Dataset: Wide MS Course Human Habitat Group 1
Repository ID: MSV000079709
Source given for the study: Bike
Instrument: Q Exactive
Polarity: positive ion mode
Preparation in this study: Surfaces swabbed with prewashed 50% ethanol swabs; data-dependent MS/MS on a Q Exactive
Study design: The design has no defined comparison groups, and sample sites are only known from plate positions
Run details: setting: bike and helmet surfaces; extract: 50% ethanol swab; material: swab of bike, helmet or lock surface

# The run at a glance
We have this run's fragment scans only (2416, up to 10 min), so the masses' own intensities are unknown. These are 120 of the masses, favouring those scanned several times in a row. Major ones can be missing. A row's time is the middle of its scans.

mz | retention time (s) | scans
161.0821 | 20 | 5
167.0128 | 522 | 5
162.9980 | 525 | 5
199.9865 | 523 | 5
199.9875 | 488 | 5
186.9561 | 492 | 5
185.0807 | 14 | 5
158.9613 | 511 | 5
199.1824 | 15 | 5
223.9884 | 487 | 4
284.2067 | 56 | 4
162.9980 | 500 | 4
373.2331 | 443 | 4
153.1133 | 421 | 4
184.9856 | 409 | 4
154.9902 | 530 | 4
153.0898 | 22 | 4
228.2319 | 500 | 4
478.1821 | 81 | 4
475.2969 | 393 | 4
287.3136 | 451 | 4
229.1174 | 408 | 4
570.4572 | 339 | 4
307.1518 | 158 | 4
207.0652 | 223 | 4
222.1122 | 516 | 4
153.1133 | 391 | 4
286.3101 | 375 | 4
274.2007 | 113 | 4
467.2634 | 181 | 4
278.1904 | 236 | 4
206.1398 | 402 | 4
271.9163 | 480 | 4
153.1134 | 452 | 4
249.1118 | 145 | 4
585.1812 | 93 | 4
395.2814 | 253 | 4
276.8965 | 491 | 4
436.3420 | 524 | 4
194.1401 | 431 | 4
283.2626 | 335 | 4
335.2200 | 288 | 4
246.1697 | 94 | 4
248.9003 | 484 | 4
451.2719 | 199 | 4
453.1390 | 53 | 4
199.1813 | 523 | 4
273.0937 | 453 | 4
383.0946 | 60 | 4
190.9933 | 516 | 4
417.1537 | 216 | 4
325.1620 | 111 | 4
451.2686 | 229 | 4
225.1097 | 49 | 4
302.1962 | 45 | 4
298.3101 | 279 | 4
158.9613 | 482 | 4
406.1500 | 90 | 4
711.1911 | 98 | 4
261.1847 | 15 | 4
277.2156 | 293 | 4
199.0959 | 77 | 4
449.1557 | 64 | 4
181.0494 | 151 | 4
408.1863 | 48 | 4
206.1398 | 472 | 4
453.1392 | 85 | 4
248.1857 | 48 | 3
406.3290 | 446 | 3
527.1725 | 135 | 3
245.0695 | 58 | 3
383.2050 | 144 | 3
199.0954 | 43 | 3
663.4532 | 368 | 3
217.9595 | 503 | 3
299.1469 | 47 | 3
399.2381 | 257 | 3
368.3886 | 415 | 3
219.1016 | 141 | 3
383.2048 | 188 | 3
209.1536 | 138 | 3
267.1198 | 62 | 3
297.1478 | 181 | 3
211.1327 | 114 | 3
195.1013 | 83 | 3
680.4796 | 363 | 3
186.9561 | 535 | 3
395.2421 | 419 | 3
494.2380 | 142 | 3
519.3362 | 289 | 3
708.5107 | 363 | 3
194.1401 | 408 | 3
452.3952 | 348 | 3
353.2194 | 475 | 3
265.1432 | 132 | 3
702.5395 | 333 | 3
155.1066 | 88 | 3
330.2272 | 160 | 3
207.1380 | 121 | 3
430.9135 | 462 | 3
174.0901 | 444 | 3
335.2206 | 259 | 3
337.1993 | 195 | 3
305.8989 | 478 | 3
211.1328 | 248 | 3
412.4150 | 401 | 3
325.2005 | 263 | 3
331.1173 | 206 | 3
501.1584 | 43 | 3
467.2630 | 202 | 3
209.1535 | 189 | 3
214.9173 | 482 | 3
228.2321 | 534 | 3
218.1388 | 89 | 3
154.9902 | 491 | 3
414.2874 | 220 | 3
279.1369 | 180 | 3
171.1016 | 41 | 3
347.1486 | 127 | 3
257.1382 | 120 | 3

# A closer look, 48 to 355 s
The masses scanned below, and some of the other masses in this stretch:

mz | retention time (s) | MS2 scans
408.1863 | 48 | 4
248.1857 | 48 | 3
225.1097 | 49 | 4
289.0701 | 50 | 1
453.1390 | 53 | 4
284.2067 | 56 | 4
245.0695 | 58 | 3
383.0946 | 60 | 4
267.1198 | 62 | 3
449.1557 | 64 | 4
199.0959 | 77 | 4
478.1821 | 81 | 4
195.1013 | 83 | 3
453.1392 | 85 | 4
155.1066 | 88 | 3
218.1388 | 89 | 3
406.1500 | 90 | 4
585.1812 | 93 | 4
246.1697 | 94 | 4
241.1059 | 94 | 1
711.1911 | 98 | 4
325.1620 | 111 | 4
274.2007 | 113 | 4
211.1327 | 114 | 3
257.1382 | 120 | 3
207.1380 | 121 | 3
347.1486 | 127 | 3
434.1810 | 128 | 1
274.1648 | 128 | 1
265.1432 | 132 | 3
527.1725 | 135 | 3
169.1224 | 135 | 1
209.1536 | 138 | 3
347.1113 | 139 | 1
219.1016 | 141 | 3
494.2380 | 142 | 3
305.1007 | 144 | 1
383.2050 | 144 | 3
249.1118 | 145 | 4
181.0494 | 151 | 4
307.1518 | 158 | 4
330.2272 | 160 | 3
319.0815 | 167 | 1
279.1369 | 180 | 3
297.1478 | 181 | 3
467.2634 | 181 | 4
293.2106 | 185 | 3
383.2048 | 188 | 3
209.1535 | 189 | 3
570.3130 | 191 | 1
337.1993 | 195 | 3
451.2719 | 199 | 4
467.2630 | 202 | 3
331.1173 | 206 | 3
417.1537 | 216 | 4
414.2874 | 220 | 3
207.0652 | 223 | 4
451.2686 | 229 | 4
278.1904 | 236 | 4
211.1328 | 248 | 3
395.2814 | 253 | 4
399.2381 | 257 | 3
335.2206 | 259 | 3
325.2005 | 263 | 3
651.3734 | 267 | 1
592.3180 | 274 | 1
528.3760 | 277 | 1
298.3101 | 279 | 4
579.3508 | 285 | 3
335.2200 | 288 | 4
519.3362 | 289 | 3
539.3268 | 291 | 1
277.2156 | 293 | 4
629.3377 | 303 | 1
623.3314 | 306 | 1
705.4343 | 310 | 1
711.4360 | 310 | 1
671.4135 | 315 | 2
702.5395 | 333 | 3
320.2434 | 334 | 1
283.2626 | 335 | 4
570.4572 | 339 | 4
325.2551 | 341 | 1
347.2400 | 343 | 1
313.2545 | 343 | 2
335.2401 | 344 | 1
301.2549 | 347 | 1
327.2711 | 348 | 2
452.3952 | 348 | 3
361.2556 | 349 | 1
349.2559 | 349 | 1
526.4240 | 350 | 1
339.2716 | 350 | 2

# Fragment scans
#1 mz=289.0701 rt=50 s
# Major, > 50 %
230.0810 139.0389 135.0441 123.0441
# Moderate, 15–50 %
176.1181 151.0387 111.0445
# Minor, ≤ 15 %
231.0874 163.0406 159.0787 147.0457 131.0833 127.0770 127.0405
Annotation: By mass alone: 123.0441 C7H7O2+, 111.0445 C6H7O2+. Formula: undetermined. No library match.

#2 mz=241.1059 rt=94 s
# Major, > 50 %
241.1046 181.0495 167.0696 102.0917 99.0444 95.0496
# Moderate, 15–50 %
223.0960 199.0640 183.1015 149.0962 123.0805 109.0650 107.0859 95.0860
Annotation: Ion formula probably C10H18NaO5+. Another ion of the same compound would help confirm this. (p = 0.80).
Peak formulas, by exact mass:
  95.0496 C6H7O+
  95.0860 C7H11+
  99.0444 C5H7O2+
  107.0859 C8H11+
  109.0650 C7H9O+
  167.0696 C9H11O3+
  183.1015 C10H15O3+
  241.1046 precursor

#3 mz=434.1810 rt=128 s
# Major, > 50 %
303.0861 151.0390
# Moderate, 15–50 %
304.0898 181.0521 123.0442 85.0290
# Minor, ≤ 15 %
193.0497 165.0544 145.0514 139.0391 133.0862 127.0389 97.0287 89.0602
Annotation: Ion formula probably C22H28NO8+. (p = 0.66).
Peak formulas, by exact mass:
  85.0290 C4H5O2+
  89.0602 C4H9O2+
  97.0287 C5H5O2+
  123.0442 C7H7O2+
  127.0389 C6H7O3+
  139.0391 C7H7O3+
  145.0514 C9H7NO+•
  151.0390 C8H7O3+
  165.0544 C9H9O3+
  181.0521 C12H7NO+•
  193.0497 C10H9O4+
  303.0861 C16H15O6+

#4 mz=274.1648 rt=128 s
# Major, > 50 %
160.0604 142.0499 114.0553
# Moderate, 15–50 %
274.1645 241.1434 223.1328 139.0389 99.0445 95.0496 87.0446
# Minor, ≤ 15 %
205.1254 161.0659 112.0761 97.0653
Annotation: C13H24NO5+; most likely C13H23NO5 as [M+H]+. No structure assigned. (p = 0.84). Class: Carboxylic acids and derivatives.
Peak formulas, by exact mass:
  87.0446 C4H7O2+
  95.0496 C6H7O+
  97.0653 C6H9O+
  99.0445 C5H7O2+
  112.0761 C6H10NO+
  114.0553 C5H8NO2+
  139.0389 C7H7O3+
  142.0499 C6H8NO3+
  160.0604 C6H10NO4+
  274.1645 precursor

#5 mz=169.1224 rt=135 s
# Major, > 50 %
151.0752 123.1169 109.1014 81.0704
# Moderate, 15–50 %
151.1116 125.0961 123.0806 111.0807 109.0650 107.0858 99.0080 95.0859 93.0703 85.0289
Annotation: Ion formula C10H17O2+; adduct and structure open. (p = 1.00).
Peak formulas, by exact mass:
  81.0704 C6H9+ loss of C4H8O2
  85.0289 C4H5O2+ loss of C6H12
  93.0703 C7H9+ loss of C3H8O2
  95.0859 C7H11+ loss of C3H6O2
  107.0858 C8H11+ loss of C2H6O2
  109.0650 C7H9O+ loss of C3H8O
  109.1014 C8H13+ loss of C2H4O2
  111.0807 C7H11O+ loss of C3H6O
  123.1169 C9H15+ loss of CH2O2
  151.1116 C10H15O+ loss of H2O

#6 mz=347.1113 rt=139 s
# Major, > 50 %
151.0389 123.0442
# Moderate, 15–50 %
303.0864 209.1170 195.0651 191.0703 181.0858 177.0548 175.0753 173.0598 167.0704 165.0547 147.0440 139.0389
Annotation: C18H19O7+; most likely C18H18O7 as [M+H]+. No structure assigned. (p = 0.74).
Peak formulas, by exact mass:
  123.0442 C7H7O2+
  139.0389 C7H7O3+
  147.0440 C9H7O2+
  151.0389 C8H7O3+
  165.0547 C9H9O3+
  167.0704 C9H11O3+
  173.0598 C11H9O2+
  175.0753 C11H11O2+
  177.0548 C10H9O3+
  181.0858 C10H13O3+
  191.0703 C11H11O3+
  195.0651 C10H11O4+
  303.0864 C16H15O6+ loss of C2H4O

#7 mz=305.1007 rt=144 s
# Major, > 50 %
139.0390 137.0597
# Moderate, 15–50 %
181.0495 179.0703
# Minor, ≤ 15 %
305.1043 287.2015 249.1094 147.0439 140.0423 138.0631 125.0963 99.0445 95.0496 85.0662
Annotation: [M+H]+ of C16H16O6; a weak lead is Symplocosidin, COc1cc(C2Oc3cc(O)cc(O)c3CC2O)ccc1O or something close to it. (p = 0.51).
Chance of each structure for C16H16O6 [M+H]+:
  Symplocosidin, COc1cc(C2Oc3cc(O)cc(O)c3CC2O)ccc1O (0.34)
  4'-O-Methylcatechin, COc1ccc(C2Oc3cc(O)cc(O)c3CC2O)cc1O (0.19)
  Meciadanol, COC1Cc2c(O)cc(O)cc2OC1c1ccc(O)c(O)c1 (0.03)
  other (0.44)
Peak formulas, by exact mass:
  95.0496 C6H7O+
  99.0445 C5H7O2+
  137.0597 C8H9O2+
  139.0390 C7H7O3+
  147.0439 C9H7O2+
  179.0703 C10H11O3+
  181.0495 C9H9O4+
  305.1043 precursor

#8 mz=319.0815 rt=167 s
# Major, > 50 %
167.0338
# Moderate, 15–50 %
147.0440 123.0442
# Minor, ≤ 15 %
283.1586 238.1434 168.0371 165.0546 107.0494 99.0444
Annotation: C16H15O7+; most likely C16H14O7 as [M+H]+. No structure assigned. (p = 0.99). Class: Flavonoids.
Chance of each structure for C16H14O7 [M+H]+:
  O=Cc1c(O)cc(O)c2c1OC(c1ccc(O)c(O)c1)C(O)C2 (0.09)
  O=Cc1c(O)cc2c(c1O)CC(O)C(c1ccc(O)c(O)c1)O2 (0.08)
  other (0.83)
Peak formulas, by exact mass:
  99.0444 C5H7O2+
  107.0494 C7H7O+
  123.0442 C7H7O2+
  147.0440 C9H7O2+
  165.0546 C9H9O3+
  167.0338 C8H7O4+

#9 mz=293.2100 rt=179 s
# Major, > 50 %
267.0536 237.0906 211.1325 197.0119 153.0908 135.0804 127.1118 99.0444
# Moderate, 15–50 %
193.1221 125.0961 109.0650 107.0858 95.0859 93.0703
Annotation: C18H29O3+; most likely C18H28O3 as [M+H]+. No structure assigned. (p = 0.92).
Peak formulas, by exact mass:
  93.0703 C7H9+
  95.0859 C7H11+
  99.0444 C5H7O2+
  107.0858 C8H11+
  109.0650 C7H9O+
  127.1118 C8H15O+
  153.0908 C9H13O2+
  193.1221 C12H17O2+
  211.1325 C12H19O3+ loss of C6H10

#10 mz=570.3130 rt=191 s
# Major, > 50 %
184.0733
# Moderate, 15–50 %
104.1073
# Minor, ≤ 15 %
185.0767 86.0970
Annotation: By mass alone: 104.1073 C5H14NO+, 86.0970 C5H12N+. Formula: undetermined. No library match.

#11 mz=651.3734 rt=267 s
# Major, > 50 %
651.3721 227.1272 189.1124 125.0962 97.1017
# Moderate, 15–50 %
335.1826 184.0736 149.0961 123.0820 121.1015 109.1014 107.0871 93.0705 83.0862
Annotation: By mass alone: 109.1014 C8H13+, 97.1017 C7H13+, 93.0705 C7H9+, 83.0862 C6H11+. Formula: undetermined. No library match.

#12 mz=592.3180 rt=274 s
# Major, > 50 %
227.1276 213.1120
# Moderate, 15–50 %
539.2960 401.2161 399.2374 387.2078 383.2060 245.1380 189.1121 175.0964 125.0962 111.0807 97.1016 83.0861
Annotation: By mass alone: 111.0807 C7H11O+, 97.1016 C7H13+, 83.0861 C6H11+. Formula: undetermined. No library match.

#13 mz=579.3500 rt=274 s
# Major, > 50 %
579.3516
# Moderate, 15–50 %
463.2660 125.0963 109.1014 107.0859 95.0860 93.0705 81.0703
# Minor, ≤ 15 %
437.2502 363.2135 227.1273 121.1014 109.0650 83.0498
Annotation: By mass alone: 109.1014 C8H13+, 109.0650 C7H9O+, 107.0859 C8H11+, 95.0860 C7H11+, 93.0705 C7H9+, 83.0498 C5H7O+, 81.0703 C6H9+. Formula candidates: C30H52NaO9+, score 0.23. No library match.

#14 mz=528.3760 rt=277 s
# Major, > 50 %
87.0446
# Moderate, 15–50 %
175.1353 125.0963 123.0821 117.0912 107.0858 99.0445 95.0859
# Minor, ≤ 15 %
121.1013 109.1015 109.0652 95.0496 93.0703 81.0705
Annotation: By mass alone: 117.0912 C6H13O2+, 109.1015 C8H13+, 109.0652 C7H9O+, 107.0858 C8H11+, 99.0445 C5H7O2+, 95.0859 C7H11+, 95.0496 C6H7O+, 93.0703 C7H9+, 87.0446 C4H7O2+, 81.0705 C6H9+. Formula: undetermined. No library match.

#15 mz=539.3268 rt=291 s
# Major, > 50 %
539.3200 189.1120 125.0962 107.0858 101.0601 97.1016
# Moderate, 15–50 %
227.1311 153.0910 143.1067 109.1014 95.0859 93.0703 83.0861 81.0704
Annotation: By mass alone: 143.1067 C8H15O2+, 109.1014 C8H13+, 107.0858 C8H11+, 101.0601 C5H9O2+, 97.1016 C7H13+, 95.0859 C7H11+, 93.0703 C7H9+, 83.0861 C6H11+, 81.0704 C6H9+. Formula: undetermined. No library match.

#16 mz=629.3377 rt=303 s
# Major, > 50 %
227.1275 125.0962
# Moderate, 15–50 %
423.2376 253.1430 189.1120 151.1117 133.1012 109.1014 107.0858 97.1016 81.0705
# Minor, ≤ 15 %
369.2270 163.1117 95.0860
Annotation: By mass alone: 109.1014 C8H13+, 107.0858 C8H11+, 97.1016 C7H13+, 95.0860 C7H11+, 81.0705 C6H9+. Formula: undetermined. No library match.

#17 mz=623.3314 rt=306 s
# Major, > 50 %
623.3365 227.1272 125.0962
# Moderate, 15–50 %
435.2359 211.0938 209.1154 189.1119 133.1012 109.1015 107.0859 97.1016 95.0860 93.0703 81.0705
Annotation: By mass alone: 109.1015 C8H13+, 107.0859 C8H11+, 97.1016 C7H13+, 95.0860 C7H11+, 93.0703 C7H9+, 81.0705 C6H9+. Formula: undetermined. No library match.

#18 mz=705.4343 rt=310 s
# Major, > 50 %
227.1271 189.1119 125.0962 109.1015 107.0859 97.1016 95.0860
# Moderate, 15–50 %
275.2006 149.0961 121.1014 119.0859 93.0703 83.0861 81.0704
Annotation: By mass alone: 119.0859 C9H11+, 109.1015 C8H13+, 107.0859 C8H11+, 97.1016 C7H13+, 95.0860 C7H11+, 93.0703 C7H9+, 83.0861 C6H11+, 81.0704 C6H9+. Formula candidates: C43H61O8+, score 0.46; C36H66O11P+, score 0.20. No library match.

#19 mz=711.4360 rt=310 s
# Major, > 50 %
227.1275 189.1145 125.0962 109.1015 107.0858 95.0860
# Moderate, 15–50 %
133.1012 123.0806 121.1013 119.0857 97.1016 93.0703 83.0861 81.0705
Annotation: By mass alone: 119.0857 C9H11+, 109.1015 C8H13+, 107.0858 C8H11+, 97.1016 C7H13+, 95.0860 C7H11+, 93.0703 C7H9+, 83.0861 C6H11+, 81.0705 C6H9+. Formula: undetermined. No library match.

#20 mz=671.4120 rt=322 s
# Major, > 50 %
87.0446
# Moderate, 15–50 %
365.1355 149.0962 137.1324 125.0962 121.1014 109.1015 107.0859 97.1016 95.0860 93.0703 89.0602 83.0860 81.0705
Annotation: By mass alone: 137.1324 C10H17+, 109.1015 C8H13+, 107.0859 C8H11+, 97.1016 C7H13+, 95.0860 C7H11+, 93.0703 C7H9+, 89.0602 C4H9O2+, 87.0446 C4H7O2+, 83.0860 C6H11+, 81.0705 C6H9+. Formula: undetermined. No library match.

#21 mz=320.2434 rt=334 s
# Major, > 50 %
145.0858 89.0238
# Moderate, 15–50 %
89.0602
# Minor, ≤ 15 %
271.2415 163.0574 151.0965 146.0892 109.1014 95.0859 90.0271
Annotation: C16H34NO5+; most likely C16H30O5 as [M+NH4]+. No structure assigned. (p = 0.90).
Chance of each structure for C16H30O5 [M+NH4]+:
  dibutyl 2-butoxybutanedioate, CCCCOC(=O)CC(OCCCC)C(=O)OCCCC (0.54)
  bis(2-methylpropyl) 2-(2-methylpropoxy)butanedioate, CC(C)COC(=O)CC(OCC(C)C)C(=O)OCC(C)C (0.15)
  bis(2-methylpropyl) 2-butoxybutanedioate, CCCCOC(CC(=O)OCC(C)C)C(=O)OCC(C)C (0.04)
  other (0.27)
Peak formulas, by exact mass:
  89.0238 C3H5O3+
  89.0602 C4H9O2+
  95.0859 C7H11+
  109.1014 C8H13+
  145.0858 C7H13O3+
  151.0965 C6H15O4+

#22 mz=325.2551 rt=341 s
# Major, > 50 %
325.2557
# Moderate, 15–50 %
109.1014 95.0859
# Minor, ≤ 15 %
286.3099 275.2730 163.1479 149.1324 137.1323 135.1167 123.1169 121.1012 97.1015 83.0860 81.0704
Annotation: Ion formula probably C20H37OS+. (p = 0.53).
Peak formulas, by exact mass:
  81.0704 C6H9+
  83.0860 C6H11+
  95.0859 C7H11+
  97.1015 C7H13+
  109.1014 C8H13+
  123.1169 C9H15+
  135.1167 C10H15+
  137.1323 C10H17+
  149.1324 C11H17+
  163.1479 C12H19+
  275.2730 C20H35+ loss of H2OS
  325.2557 precursor

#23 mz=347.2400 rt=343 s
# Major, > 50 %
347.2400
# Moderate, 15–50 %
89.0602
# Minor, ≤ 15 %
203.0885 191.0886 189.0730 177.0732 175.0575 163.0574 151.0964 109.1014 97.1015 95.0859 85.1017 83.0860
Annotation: By mass alone: 109.1014 C8H13+, 97.1015 C7H13+, 95.0859 C7H11+, 89.0602 C4H9O2+, 85.1017 C6H13+, 83.0860 C6H11+. Formula: undetermined. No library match.

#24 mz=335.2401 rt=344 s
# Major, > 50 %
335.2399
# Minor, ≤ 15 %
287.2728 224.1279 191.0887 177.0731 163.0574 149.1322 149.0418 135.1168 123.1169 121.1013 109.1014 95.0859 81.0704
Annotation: Formula candidates: C21H35OS+, score 0.86. Assuming C21H35OS+: assigned ions: 287.2728 C21H35+, 191.0887 C12H15S+, 177.0731 C11H13S+, 163.0574 C10H11S+, 149.1322 C11H17+, 149.0418 C9H9S+, 135.1168 C10H15+, 123.1169 C9H15+, 109.1014 C8H13+, 95.0859 C7H11+, 81.0704 C6H9+. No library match.

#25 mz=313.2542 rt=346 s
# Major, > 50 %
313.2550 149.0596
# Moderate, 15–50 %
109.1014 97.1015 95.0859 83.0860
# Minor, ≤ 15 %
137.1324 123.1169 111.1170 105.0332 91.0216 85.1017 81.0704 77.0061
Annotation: Ion formula probably C19H37OS+. (p = 0.85).
Peak formulas, by exact mass:
  77.0061 C2H5OS+
  81.0704 C6H9+
  83.0860 C6H11+
  85.1017 C6H13+
  91.0216 C3H7OS+
  95.0859 C7H11+
  97.1015 C7H13+
  109.1014 C8H13+
  111.1170 C8H15+
  123.1169 C9H15+
  137.1324 C10H17+
  313.2550 precursor

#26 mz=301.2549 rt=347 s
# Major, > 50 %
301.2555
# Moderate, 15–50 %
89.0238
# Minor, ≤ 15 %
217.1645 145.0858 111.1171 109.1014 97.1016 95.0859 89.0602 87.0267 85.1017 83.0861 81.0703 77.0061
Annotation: C18H37OS+; most likely C18H36OS as [M+H]+. No structure assigned. (p = 0.72).
Peak formulas, by exact mass:
  77.0061 C2H5OS+
  81.0703 C6H9+
  83.0861 C6H11+
  85.1017 C6H13+
  87.0267 C4H7S+
  95.0859 C7H11+
  97.1016 C7H13+
  109.1014 C8H13+
  111.1171 C8H15+
  301.2555 precursor

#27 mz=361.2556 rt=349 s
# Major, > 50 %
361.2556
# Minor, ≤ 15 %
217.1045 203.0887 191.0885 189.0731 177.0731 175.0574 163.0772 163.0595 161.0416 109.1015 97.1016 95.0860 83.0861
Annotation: By mass alone: 109.1015 C8H13+, 97.1016 C7H13+, 95.0860 C7H11+, 83.0861 C6H11+. Formula: undetermined. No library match.

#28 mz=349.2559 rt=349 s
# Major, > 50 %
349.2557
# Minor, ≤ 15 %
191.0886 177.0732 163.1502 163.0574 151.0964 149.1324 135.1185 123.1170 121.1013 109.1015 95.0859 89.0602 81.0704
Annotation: By mass alone: 149.1324 C11H17+, 123.1170 C9H15+, 109.1015 C8H13+, 95.0859 C7H11+, 89.0602 C4H9O2+, 81.0704 C6H9+. Formula: undetermined. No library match. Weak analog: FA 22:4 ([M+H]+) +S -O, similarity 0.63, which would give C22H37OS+.

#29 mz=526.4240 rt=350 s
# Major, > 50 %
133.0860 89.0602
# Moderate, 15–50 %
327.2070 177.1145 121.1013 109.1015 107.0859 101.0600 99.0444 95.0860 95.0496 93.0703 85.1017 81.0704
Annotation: By mass alone: 109.1015 C8H13+, 107.0859 C8H11+, 101.0600 C5H9O2+, 99.0444 C5H7O2+, 95.0860 C7H11+, 95.0496 C6H7O+, 93.0703 C7H9+, 89.0602 C4H9O2+, 85.1017 C6H13+, 81.0704 C6H9+. Formula: undetermined. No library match.

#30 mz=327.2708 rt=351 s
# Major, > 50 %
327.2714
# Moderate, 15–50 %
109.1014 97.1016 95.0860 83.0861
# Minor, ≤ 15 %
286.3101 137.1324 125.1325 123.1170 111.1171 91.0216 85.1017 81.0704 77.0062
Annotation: Ion formula probably C20H39OS+. (p = 0.59).
Peak formulas, by exact mass:
  77.0062 C2H5OS+
  81.0704 C6H9+
  83.0861 C6H11+
  85.1017 C6H13+
  91.0216 C3H7OS+
  95.0860 C7H11+
  97.1016 C7H13+
  109.1014 C8H13+
  111.1171 C8H15+
  123.1170 C9H15+
  125.1325 C9H17+
  137.1324 C10H17+
  327.2714 precursor

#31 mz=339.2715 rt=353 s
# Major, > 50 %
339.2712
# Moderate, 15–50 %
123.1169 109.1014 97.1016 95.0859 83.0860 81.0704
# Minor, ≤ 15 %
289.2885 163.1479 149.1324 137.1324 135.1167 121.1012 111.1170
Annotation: Formula candidates: C21H39OS+, score 0.89. Assuming C21H39OS+: peaks explained: 289.2885 C21H37+, 163.1479 C12H19+, 149.1324 C11H17+, 137.1324 C10H17+, 135.1167 C10H15+, 123.1169 C9H15+, 111.1170 C8H15+, 109.1014 C8H13+, 97.1016 C7H13+, 95.0859 C7H11+, 83.0860 C6H11+, 81.0704 C6H9+. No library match.

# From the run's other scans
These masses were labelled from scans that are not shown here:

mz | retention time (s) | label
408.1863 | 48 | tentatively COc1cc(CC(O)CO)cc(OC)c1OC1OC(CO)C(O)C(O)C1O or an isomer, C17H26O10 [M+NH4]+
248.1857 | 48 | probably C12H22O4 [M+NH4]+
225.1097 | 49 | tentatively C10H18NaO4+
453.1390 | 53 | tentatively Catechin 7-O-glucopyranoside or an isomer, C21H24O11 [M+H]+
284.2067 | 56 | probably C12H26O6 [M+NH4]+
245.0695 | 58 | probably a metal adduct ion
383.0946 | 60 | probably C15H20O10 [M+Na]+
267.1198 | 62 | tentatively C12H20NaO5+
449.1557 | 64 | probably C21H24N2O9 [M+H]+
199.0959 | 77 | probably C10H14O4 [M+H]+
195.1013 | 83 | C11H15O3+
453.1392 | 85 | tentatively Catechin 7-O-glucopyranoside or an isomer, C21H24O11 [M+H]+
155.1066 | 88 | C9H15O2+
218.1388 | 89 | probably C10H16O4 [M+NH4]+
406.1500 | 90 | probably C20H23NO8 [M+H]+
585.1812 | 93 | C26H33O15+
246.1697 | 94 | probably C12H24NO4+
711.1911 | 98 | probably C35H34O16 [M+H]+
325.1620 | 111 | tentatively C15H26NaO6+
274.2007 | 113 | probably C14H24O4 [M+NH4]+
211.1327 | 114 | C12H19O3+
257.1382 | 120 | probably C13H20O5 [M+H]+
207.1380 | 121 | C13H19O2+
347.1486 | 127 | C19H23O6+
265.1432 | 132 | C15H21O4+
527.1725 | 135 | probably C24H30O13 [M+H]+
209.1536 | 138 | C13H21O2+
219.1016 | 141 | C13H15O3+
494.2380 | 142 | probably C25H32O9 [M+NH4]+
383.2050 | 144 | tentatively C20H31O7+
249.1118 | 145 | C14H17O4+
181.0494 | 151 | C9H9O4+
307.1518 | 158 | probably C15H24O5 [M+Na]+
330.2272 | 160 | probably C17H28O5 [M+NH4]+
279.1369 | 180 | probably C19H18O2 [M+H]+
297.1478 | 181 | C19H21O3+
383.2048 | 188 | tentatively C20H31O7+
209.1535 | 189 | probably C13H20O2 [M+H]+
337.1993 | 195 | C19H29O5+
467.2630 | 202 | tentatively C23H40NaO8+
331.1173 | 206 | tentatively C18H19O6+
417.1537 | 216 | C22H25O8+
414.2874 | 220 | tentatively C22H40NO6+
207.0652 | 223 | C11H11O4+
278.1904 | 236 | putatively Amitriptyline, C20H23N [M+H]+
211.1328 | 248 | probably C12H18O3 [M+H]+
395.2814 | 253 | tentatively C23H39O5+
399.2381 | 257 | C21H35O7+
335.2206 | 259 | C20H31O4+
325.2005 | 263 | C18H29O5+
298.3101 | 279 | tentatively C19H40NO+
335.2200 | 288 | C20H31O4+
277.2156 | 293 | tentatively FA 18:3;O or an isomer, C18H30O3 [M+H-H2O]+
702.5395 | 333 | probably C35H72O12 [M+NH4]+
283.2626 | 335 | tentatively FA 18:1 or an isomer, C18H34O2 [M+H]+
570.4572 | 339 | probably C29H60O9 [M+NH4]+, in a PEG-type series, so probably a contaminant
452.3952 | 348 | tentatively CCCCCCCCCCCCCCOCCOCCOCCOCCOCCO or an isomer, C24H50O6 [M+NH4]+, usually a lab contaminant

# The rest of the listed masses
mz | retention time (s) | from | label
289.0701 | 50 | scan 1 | no label
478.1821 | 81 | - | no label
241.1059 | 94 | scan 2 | tentatively C10H18NaO5+
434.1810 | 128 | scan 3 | tentatively C22H28NO8+
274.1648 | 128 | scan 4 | probably C13H23NO5 [M+H]+
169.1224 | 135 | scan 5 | C10H17O2+
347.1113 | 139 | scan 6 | probably C18H18O7 [M+H]+
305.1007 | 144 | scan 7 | tentatively Symplocosidin or an isomer, C16H16O6 [M+H]+
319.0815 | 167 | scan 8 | probably C16H14O7 [M+H]+
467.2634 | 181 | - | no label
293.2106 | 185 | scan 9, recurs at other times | probably C18H28O3 [M+H]+ (perhaps background, or a peak's tail)
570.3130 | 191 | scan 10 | no label
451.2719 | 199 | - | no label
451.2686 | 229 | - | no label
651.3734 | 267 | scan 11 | no label
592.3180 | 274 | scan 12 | no label
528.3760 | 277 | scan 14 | no label
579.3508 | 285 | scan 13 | no label
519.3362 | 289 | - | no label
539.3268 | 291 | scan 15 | no label
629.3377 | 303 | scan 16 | no label
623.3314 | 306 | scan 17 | no label
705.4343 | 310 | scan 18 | no label
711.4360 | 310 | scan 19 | no label
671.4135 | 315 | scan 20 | no label
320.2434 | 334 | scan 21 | probably C16H30O5 [M+NH4]+
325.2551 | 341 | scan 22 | tentatively C20H37OS+
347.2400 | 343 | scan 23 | no label
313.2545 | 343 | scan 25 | tentatively C19H37OS+
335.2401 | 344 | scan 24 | no label
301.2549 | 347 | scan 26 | probably C18H36OS [M+H]+
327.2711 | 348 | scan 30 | tentatively C20H39OS+
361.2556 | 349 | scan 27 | no label
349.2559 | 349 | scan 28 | no label
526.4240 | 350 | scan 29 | no label
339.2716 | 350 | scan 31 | no label